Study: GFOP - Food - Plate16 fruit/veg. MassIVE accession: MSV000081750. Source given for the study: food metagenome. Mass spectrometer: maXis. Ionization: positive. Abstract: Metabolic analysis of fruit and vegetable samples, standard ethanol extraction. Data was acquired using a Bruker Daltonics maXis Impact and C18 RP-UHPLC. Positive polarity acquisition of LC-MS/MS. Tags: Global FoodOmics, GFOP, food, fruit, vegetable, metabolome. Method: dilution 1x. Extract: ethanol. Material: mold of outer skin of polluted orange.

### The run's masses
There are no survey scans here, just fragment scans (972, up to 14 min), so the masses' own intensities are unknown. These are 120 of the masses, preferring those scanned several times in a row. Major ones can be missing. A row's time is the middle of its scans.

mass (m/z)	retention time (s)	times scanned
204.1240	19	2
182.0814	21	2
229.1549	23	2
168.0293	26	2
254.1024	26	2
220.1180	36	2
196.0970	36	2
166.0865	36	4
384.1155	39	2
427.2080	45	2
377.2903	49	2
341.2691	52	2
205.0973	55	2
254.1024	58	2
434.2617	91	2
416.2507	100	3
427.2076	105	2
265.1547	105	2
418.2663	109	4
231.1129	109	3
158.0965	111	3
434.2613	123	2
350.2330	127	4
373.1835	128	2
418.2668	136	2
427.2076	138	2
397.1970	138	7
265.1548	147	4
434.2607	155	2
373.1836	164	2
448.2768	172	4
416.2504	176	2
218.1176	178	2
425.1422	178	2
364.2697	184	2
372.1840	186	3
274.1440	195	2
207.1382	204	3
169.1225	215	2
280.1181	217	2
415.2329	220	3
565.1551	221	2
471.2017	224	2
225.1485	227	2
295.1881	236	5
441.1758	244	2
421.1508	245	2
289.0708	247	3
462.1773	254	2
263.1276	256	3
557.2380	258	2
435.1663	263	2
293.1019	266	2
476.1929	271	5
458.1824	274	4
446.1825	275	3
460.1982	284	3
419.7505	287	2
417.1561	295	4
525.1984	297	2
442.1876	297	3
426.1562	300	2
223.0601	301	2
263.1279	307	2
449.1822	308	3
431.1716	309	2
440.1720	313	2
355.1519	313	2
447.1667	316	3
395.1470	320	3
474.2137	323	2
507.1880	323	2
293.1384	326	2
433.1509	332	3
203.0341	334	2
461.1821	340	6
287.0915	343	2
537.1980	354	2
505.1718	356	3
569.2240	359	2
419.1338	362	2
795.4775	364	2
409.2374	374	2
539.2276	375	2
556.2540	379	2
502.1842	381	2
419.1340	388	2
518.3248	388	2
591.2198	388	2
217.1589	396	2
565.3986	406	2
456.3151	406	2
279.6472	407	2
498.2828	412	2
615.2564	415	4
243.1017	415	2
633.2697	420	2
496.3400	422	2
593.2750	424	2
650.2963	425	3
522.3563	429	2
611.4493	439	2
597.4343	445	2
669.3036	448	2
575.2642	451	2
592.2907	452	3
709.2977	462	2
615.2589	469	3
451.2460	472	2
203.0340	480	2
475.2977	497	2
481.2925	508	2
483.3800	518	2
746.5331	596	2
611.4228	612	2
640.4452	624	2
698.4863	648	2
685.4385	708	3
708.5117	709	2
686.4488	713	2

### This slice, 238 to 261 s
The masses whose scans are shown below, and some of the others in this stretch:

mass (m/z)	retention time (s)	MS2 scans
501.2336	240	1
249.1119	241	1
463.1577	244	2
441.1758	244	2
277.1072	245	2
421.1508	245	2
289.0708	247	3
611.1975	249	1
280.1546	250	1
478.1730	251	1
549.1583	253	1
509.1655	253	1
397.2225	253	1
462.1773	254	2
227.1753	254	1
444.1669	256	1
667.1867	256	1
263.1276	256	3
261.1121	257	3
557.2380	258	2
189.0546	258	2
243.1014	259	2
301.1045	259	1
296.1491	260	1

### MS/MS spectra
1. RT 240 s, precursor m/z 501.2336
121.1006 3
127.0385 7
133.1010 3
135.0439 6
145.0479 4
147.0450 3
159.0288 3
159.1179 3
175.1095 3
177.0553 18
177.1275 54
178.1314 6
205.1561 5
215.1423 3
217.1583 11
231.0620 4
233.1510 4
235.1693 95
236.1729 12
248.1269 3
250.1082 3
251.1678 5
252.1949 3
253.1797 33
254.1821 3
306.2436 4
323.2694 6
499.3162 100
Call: Likely formula C24H36O11 ([M+H]+, ion C24H37O11+). (p = 0.87).
Annotated peaks: 127.0385 C6H7O3+ | 135.0439 C8H7O2+ | 177.0553 C10H9O3+ | 177.1275 C12H17O+ | 217.1583 C15H21O+ | 235.1693 C15H23O2+ | 253.1797 C15H25O3+

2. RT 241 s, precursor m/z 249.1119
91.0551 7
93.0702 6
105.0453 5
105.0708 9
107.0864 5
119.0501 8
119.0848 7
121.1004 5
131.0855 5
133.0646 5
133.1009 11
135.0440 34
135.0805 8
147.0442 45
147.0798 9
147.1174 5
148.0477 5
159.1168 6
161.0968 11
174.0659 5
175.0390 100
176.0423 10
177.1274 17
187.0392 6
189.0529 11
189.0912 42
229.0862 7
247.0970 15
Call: Likely formula C14H16O4 ([M+H]+, ion C14H17O4+). (p = 0.82).
Annotated peaks: 91.0551 C7H7+ | 93.0702 C7H9+ | 105.0708 C8H9+ | 107.0864 C8H11+ | 119.0501 C8H7O+ | 119.0848 C9H11+ | 121.1004 C9H13+ | 131.0855 C10H11+ | 133.0646 C9H9O+ | 133.1009 C10H13+ | 135.0440 C8H7O2+ | 135.0805 C9H11O+ | 147.0442 C9H7O2+ | 147.0798 C10H11O+ | 147.1174 C11H15+ | 159.1168 C12H15+ (loss of C2H2O4) | 161.0968 C11H13O+ (loss of C3H4O3) | 175.0390 C10H7O3+ (loss of C4H10O) | 177.1274 C12H17O+ (loss of C2O3) | 187.0392 C11H7O3+ | 189.0912 C12H13O2+ (loss of C2H4O2)

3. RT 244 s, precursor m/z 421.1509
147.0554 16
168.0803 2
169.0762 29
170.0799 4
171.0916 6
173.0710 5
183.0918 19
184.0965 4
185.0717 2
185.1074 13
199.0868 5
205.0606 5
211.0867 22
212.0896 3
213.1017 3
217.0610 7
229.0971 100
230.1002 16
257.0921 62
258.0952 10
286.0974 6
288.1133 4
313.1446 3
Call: [M+H]+ of C22H20N4O5; best candidate, uncertain: Fumigatoside F, CC1NC2N(C1=O)c1ccccc1C2(O)CC(C(=O)O)n1cnc2ccccc2c1=O. (p = 0.65).
Annotated peaks: 147.0554 C8H7N2O+ | 169.0762 C11H9N2+ | 171.0916 C11H11N2+ | 173.0710 C10H9N2O+ | 183.0918 C12H11N2+ | 185.1074 C12H13N2+ | 199.0868 C12H11N2O+ | 205.0606 C10H9N2O3+ | 211.0867 C13H11N2O+ | 217.0610 C11H9N2O3+ | 229.0971 C13H13N2O2+ | 257.0921 C14H13N2O3+ | 286.0974 C18H12N3O+
Structure candidates for C22H20N4O5 [M+H]+, most likely first: Fumigatoside F, CC1NC2N(C1=O)c1ccccc1C2(O)CC(C(=O)O)n1cnc2ccccc2c1=O: 65% | none of these: 35%

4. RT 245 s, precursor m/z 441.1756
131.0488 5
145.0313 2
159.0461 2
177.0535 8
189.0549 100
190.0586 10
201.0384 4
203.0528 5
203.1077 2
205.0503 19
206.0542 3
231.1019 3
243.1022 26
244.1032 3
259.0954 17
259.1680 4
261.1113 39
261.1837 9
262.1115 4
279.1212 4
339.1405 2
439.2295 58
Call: Likely formula C21H28O10 ([M+H]+, ion C21H29O10+). (p = 0.98).
Annotated peaks: 131.0488 C9H7O+ | 189.0549 C11H9O3+ | 201.0384 C8H9O6+ | 205.0503 C11H9O4+ | 243.1022 C15H15O3+ | 261.1113 C15H17O4+

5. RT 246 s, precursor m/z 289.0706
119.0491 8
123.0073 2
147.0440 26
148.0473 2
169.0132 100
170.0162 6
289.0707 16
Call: Likely formula C15H12O6 ([M+H]+, ion C15H13O6+). (p = 0.99).
Annotated peaks: 119.0491 C8H7O+ | 147.0440 C9H7O2+ | 169.0132 C7H5O5+ | 289.0707 C15H13O6+ precursor

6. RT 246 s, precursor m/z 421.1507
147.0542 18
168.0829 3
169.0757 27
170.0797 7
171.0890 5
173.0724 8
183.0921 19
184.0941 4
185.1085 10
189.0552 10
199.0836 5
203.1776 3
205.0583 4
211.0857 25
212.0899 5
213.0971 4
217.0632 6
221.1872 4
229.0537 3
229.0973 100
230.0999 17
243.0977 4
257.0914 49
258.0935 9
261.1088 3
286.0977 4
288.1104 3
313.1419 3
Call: [M+H]+ of C22H20N4O5; best candidate, uncertain: Fumigatoside F, CC1NC2N(C1=O)c1ccccc1C2(O)CC(C(=O)O)n1cnc2ccccc2c1=O. (p = 0.63).
Annotated peaks: 169.0757 C11H9N2+ | 183.0921 C12H11N2+ | 189.0552 C11H9O3+ | 211.0857 C13H11N2O+ | 229.0973 C13H13N2O2+ | 257.0914 C14H13N2O3+
Structure candidates for C22H20N4O5 [M+H]+, most likely first: Fumigatoside F, CC1NC2N(C1=O)c1ccccc1C2(O)CC(C(=O)O)n1cnc2ccccc2c1=O: 63% | none of these: 37%

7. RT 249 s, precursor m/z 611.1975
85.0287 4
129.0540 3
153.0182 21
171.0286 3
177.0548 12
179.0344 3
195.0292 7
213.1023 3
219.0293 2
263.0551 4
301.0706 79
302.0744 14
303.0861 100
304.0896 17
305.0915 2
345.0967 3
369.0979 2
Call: Tentative: Hesperidin (C28H34O15, [M+H]+), COc1ccc(C2CC(=O)c3c(O)cc(OC4OC(COC5OC(C)C(O)C(O)C5O)C(O)C(O)C4O)cc3O2)cc1O, or a close isomer. Could also be Neohesperidin (COc1ccc(C2CC(=O)c3c(O)cc(OC4OC(CO)C(O)C(O)C4OC4OC(C)C(O)C(O)C4O)cc3O2)cc1O).
Annotated peaks: 85.0287 C4H5O2+ | 129.0540 C6H9O3+ | 153.0182 C7H5O4+ | 171.0286 C7H7O5+ | 177.0548 C10H9O3+ | 179.0344 C9H7O4+ | 195.0292 C9H7O5+ | 219.0293 C11H7O5+ | 263.0551 C13H11O6+ | 301.0706 C16H13O6+ | 303.0861 C16H15O6+ | 345.0967 C18H17O7+ | 369.0979 C20H17O7+

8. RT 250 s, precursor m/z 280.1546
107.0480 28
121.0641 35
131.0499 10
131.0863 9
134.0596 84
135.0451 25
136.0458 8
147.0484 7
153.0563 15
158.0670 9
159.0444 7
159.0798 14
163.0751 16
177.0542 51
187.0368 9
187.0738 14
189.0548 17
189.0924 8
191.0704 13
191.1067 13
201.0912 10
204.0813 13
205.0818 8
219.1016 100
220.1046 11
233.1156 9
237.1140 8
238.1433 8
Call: Ion formula C15H22NO4+; adduct and structure open. (p = 0.99).
Annotated peaks: 121.0641 C8H9O+ | 131.0499 C9H7O+ | 131.0863 C10H11+ | 134.0596 C8H8NO+ | 159.0798 C11H11O+ | 163.0751 C10H11O2+ | 177.0542 C10H9O3+ | 191.0704 C11H11O3+ (loss of C4H11NO) | 191.1067 C12H15O2+ (loss of C3H7NO2) | 201.0912 C13H13O2+ | 219.1016 C13H15O3+ (loss of C2H7NO) | 238.1433 C13H20NO3+ (loss of C2H2O)

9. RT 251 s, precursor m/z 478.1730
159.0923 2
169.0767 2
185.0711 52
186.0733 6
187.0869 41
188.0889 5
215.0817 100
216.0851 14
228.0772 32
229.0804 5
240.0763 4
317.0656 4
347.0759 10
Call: Ion formula probably C24H24N5O6+. (p = 0.76).
Annotated peaks: 185.0711 C11H9N2O+ | 187.0869 C11H11N2O+ | 215.0817 C12H11N2O2+ | 228.0772 C12H10N3O2+ | 240.0763 C13H10N3O2+
Structure candidates for C24H23N5O6 [M+H]+, most likely first: COc1ccc(-c2ccc(=O)n(CC(=O)N3CC4CC(C3)c3ccc([N+](=O)[O-])c(=O)n3C4)n2)cc1: 12% | CC1NC2N(C1=O)c1c(O)cccc1C2(O)CC1C(=O)NC(C)(O)c2nc3ccccc3c(=O)n21 (in silico): 6% | none of these: 82%

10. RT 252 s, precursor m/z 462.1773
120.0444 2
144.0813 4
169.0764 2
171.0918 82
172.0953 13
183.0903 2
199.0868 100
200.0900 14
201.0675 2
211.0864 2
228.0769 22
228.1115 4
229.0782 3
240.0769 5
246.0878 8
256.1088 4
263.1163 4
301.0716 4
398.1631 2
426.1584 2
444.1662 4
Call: Likely formula C24H23N5O5 ([M+H]+, ion C24H24N5O5+). (p = 0.92). Likely class: Diazanaphthalenes.
Annotated peaks: 171.0918 C11H11N2+ | 199.0868 C12H11N2O+ | 228.0769 C12H10N3O2+ | 240.0769 C13H10N3O2+ | 246.0878 C12H12N3O3+ | 301.0716 C17H9N4O2+
Structure candidates for C24H23N5O5 [M+H]+, most likely first: 3-hydroxyfumiquinazoline a, CC1NC2N(C1=O)c1ccccc1C2(O)CC1C(=O)NC(C)(O)c2nc3ccccc3c(=O)n21: 17% | none of these: 83%

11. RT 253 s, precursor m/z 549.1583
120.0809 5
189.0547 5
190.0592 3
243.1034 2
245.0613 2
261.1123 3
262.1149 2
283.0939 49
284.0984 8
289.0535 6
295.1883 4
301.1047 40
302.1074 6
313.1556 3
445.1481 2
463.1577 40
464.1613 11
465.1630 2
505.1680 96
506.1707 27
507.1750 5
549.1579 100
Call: Likely formula C24H30O13 ([M+Na]+, ion C24H30NaO13+). (p = 0.99).
Annotated peaks: 189.0547 C11H9O3+ | 283.0939 C15H16NaO4+ | 289.0535 C9H14NaO9+ | 301.1047 C15H18NaO5+ | 463.1577 C21H28NaO10+ (loss of C3H2O3) | 505.1680 C23H30NaO11+ (loss of CO2) | 549.1579 C24H30NaO13+ precursor

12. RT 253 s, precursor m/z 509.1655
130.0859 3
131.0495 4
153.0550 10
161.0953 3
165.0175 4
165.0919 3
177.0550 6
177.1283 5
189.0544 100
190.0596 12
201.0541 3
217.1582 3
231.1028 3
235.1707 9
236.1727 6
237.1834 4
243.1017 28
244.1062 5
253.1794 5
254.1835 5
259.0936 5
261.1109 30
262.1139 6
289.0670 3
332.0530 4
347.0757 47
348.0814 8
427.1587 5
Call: Ion formula C24H29O12+; adduct and structure open. (p = 0.98).
Annotated peaks: 153.0550 C8H9O3+ | 177.0550 C10H9O3+ | 177.1283 C12H17O+ | 189.0544 C11H9O3+ | 243.1017 C15H15O3+ | 347.0757 C17H15O8+ | 427.1587 C20H27O10+ (loss of C4H2O2)

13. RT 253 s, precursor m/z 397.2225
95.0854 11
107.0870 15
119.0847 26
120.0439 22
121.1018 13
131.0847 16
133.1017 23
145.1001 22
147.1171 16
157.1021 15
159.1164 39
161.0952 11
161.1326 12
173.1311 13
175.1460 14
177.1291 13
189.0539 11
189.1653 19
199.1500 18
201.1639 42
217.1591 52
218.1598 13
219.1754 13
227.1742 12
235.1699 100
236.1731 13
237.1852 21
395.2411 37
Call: Likely formula C21H32O7 ([M+H]+, ion C21H33O7+). (p = 0.93).
Annotated peaks: 95.0854 C7H11+ | 119.0847 C9H11+ | 121.1018 C9H13+ | 131.0847 C10H11+ | 133.1017 C10H13+ | 147.1171 C11H15+ | 157.1021 C12H13+ | 159.1164 C12H15+ | 161.0952 C11H13O+ | 161.1326 C12H17+ | 189.0539 C11H9O3+ | 201.1639 C15H21+ | 217.1591 C15H21O+ | 219.1754 C15H23O+ | 235.1699 C15H23O2+ | 237.1852 C15H25O2+

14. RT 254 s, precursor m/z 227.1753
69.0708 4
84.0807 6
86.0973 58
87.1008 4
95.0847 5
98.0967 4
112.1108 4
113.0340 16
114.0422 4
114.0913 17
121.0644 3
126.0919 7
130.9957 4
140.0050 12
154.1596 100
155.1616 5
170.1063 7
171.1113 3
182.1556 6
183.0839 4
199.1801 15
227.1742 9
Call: Ion formula probably C12H23N2O2+. This spectrum alone may not be enough to confirm it. (p = 0.63).
Annotated peaks: 69.0708 C5H9+ | 84.0807 C5H10N+ | 86.0973 C5H12N+ | 95.0847 C7H11+ | 98.0967 C6H12N+ | 113.0340 C4H5N2O2+ | 114.0913 C6H12NO+ | 126.0919 C7H12NO+ | 154.1596 C10H20N+ (loss of C2H3NO2) | 199.1801 C11H23N2O+ (loss of CO) | 227.1742 C12H23N2O2+ precursor
Structure candidates for C12H22N2O2 [M+H]+, most likely first: Cyclo(L-leucyl-leucyl), CC(C)CC1NC(=O)C(CC(C)C)NC1=O: 28% | none of these: 72%

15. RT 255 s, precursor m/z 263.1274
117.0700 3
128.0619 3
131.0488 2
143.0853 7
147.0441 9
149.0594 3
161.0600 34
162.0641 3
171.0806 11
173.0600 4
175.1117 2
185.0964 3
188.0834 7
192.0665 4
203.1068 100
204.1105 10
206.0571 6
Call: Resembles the [M+H-H2O]+ spectrum of Sinapyl alcohol (COc1cc(C=CCO)cc(OC)c1O, m/z 193.0859); the precursor differs by +C4H6O. Ion formula C15H19O4+. The scaffold is a hypothesis.
Annotated peaks: 131.0488 C9H7O+ | 161.0600 C10H9O2+ | 185.0964 C13H13O+ (loss of C2H6O3) | 203.1068 C13H15O2+ (loss of C2H4O2)

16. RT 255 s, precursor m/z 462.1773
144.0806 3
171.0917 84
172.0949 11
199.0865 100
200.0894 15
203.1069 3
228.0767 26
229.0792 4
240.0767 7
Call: Ion formula probably C24H24N5O5+. (p = 0.89). Likely class: Diazanaphthalenes.
Annotated peaks: 171.0917 C11H11N2+ | 199.0865 C12H11N2O+ | 228.0767 C12H10N3O2+ | 240.0767 C13H10N3O2+

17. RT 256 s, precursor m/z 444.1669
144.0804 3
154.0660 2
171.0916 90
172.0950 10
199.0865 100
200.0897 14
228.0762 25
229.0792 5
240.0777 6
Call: Comes out with scan 10, and together they fit one molecule, C24H23N5O5, as [M+H]+ there and [M+H-H2O]+ here. The ion is then C24H22N5O4+.
Annotated peaks: 171.0916 C11H11N2+ | 199.0865 C12H11N2O+ | 228.0762 C12H10N3O2+

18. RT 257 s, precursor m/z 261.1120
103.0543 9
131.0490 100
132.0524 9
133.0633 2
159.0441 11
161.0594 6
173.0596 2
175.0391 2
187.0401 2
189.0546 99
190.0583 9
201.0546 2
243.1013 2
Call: Ion formula C15H17O4+; adduct and structure open. (p = 1.00). Likely class: Coumarins and derivatives.
Annotated peaks: 103.0543 C8H7+ | 131.0490 C9H7O+ | 159.0441 C10H7O2+ | 161.0594 C10H9O2+ | 189.0546 C11H9O3+ (loss of C4H8O)

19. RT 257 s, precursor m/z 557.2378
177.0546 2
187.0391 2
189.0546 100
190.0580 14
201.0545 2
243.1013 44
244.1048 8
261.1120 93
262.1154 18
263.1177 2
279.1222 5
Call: Ion formula C30H37O10+; adduct and structure open. (p = 0.99).
Annotated peaks: 189.0546 C11H9O3+ | 243.1013 C15H15O3+ | 261.1120 C15H17O4+ | 279.1222 C15H19O5+

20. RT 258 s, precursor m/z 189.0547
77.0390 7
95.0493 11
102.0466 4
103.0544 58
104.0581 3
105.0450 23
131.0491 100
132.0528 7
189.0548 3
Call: Ion formula C11H9O3+; adduct and structure open. (p = 0.99).
Annotated peaks: 77.0390 C6H5+ | 103.0544 C8H7+ (loss of C3H2O3) | 131.0491 C9H7O+ (loss of C2H2O2) | 189.0548 C11H9O3+ precursor

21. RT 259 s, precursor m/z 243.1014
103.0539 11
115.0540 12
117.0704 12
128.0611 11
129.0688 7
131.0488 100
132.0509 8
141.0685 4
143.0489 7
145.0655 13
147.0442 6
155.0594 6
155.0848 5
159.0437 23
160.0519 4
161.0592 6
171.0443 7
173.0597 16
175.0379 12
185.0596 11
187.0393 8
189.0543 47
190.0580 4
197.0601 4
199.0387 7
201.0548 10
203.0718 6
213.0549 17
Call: Ion formula C15H15O3+; adduct and structure open. (p = 1.00). Likely class: Coumarins and derivatives.
Annotated peaks: 103.0539 C8H7+ | 115.0540 C9H7+ | 117.0704 C9H9+ | 131.0488 C9H7O+ | 143.0489 C10H7O+ | 145.0655 C10H9O+ (loss of C5H6O2) | 147.0442 C9H7O2+ (loss of C6H8O) | 155.0848 C12H11+ (loss of C3H4O3) | 159.0437 C10H7O2+ (loss of C5H8O) | 161.0592 C10H9O2+ (loss of C5H6O) | 171.0443 C11H7O2+ (loss of C4H8O) | 173.0597 C11H9O2+ (loss of C4H6O) | 185.0596 C12H9O2+ (loss of C3H6O) | 187.0393 C11H7O3+ (loss of C4H8) | 189.0543 C11H9O3+ (loss of C4H6) | 199.0387 C12H7O3+ (loss of C3H8) | 201.0548 C12H9O3+ (loss of C3H6) | 213.0549 C13H9O3+ (loss of C2H6)

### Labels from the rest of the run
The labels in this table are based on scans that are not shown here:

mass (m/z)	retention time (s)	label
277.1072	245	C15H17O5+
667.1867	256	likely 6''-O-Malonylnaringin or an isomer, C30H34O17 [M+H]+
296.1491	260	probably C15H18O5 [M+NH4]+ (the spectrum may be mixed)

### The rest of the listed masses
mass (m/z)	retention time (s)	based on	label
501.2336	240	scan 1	probably C24H36O11 [M+H]+
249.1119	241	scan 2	probably C14H16O4 [M+H]+
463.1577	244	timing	probably [M+Na]+ of the molecule that gives 441.1758 (C21H28O10)
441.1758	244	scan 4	probably C21H28O10 [M+H]+
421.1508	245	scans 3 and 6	tentatively Fumigatoside F, C22H20N4O5 [M+H]+
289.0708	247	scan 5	probably C15H12O6 [M+H]+
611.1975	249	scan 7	tentatively Hesperidin or an isomer, C28H34O15 [M+H]+
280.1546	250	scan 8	C15H22NO4+
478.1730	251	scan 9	tentatively C24H24N5O6+
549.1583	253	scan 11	probably C24H30O13 [M+Na]+
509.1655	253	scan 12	C24H29O12+
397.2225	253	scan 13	probably C21H32O7 [M+H]+
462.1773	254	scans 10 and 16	probably C24H23N5O5 [M+H]+
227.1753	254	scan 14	tentatively C12H23N2O2+
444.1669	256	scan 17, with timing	probably [M+H-H2O]+ of the molecule that gives 462.1773 (C24H23N5O5)
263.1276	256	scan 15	C15H19O4+
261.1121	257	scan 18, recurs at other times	C15H17O4+ (perhaps background, or a peak's tail)
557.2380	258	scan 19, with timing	probably [2M+H]+ of the molecule that gives 296.1491 (C15H18O5)
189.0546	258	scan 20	C11H9O3+
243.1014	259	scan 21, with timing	probably [M+H-2H2O]+ of the molecule that gives 296.1491 (C15H18O5)
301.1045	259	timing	probably [M+Na]+ of the molecule that gives 296.1491 (C15H18O5)

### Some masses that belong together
- At 244 s, 2 masses probably come from one molecule, C21H28O10: 441.1758 [M+H]+ and 463.1577 [M+Na]+.
- At 254 s, 2 masses probably come from one molecule, C24H23N5O5: 462.1773 [M+H]+ and 444.1669 [M+H-H2O]+.
- At 260 s, 4 masses probably come from one molecule, C15H18O5: 296.1491 [M+NH4]+, 301.1045 [M+Na]+, 243.1014 [M+H-2H2O]+ and 557.2380 [2M+H]+.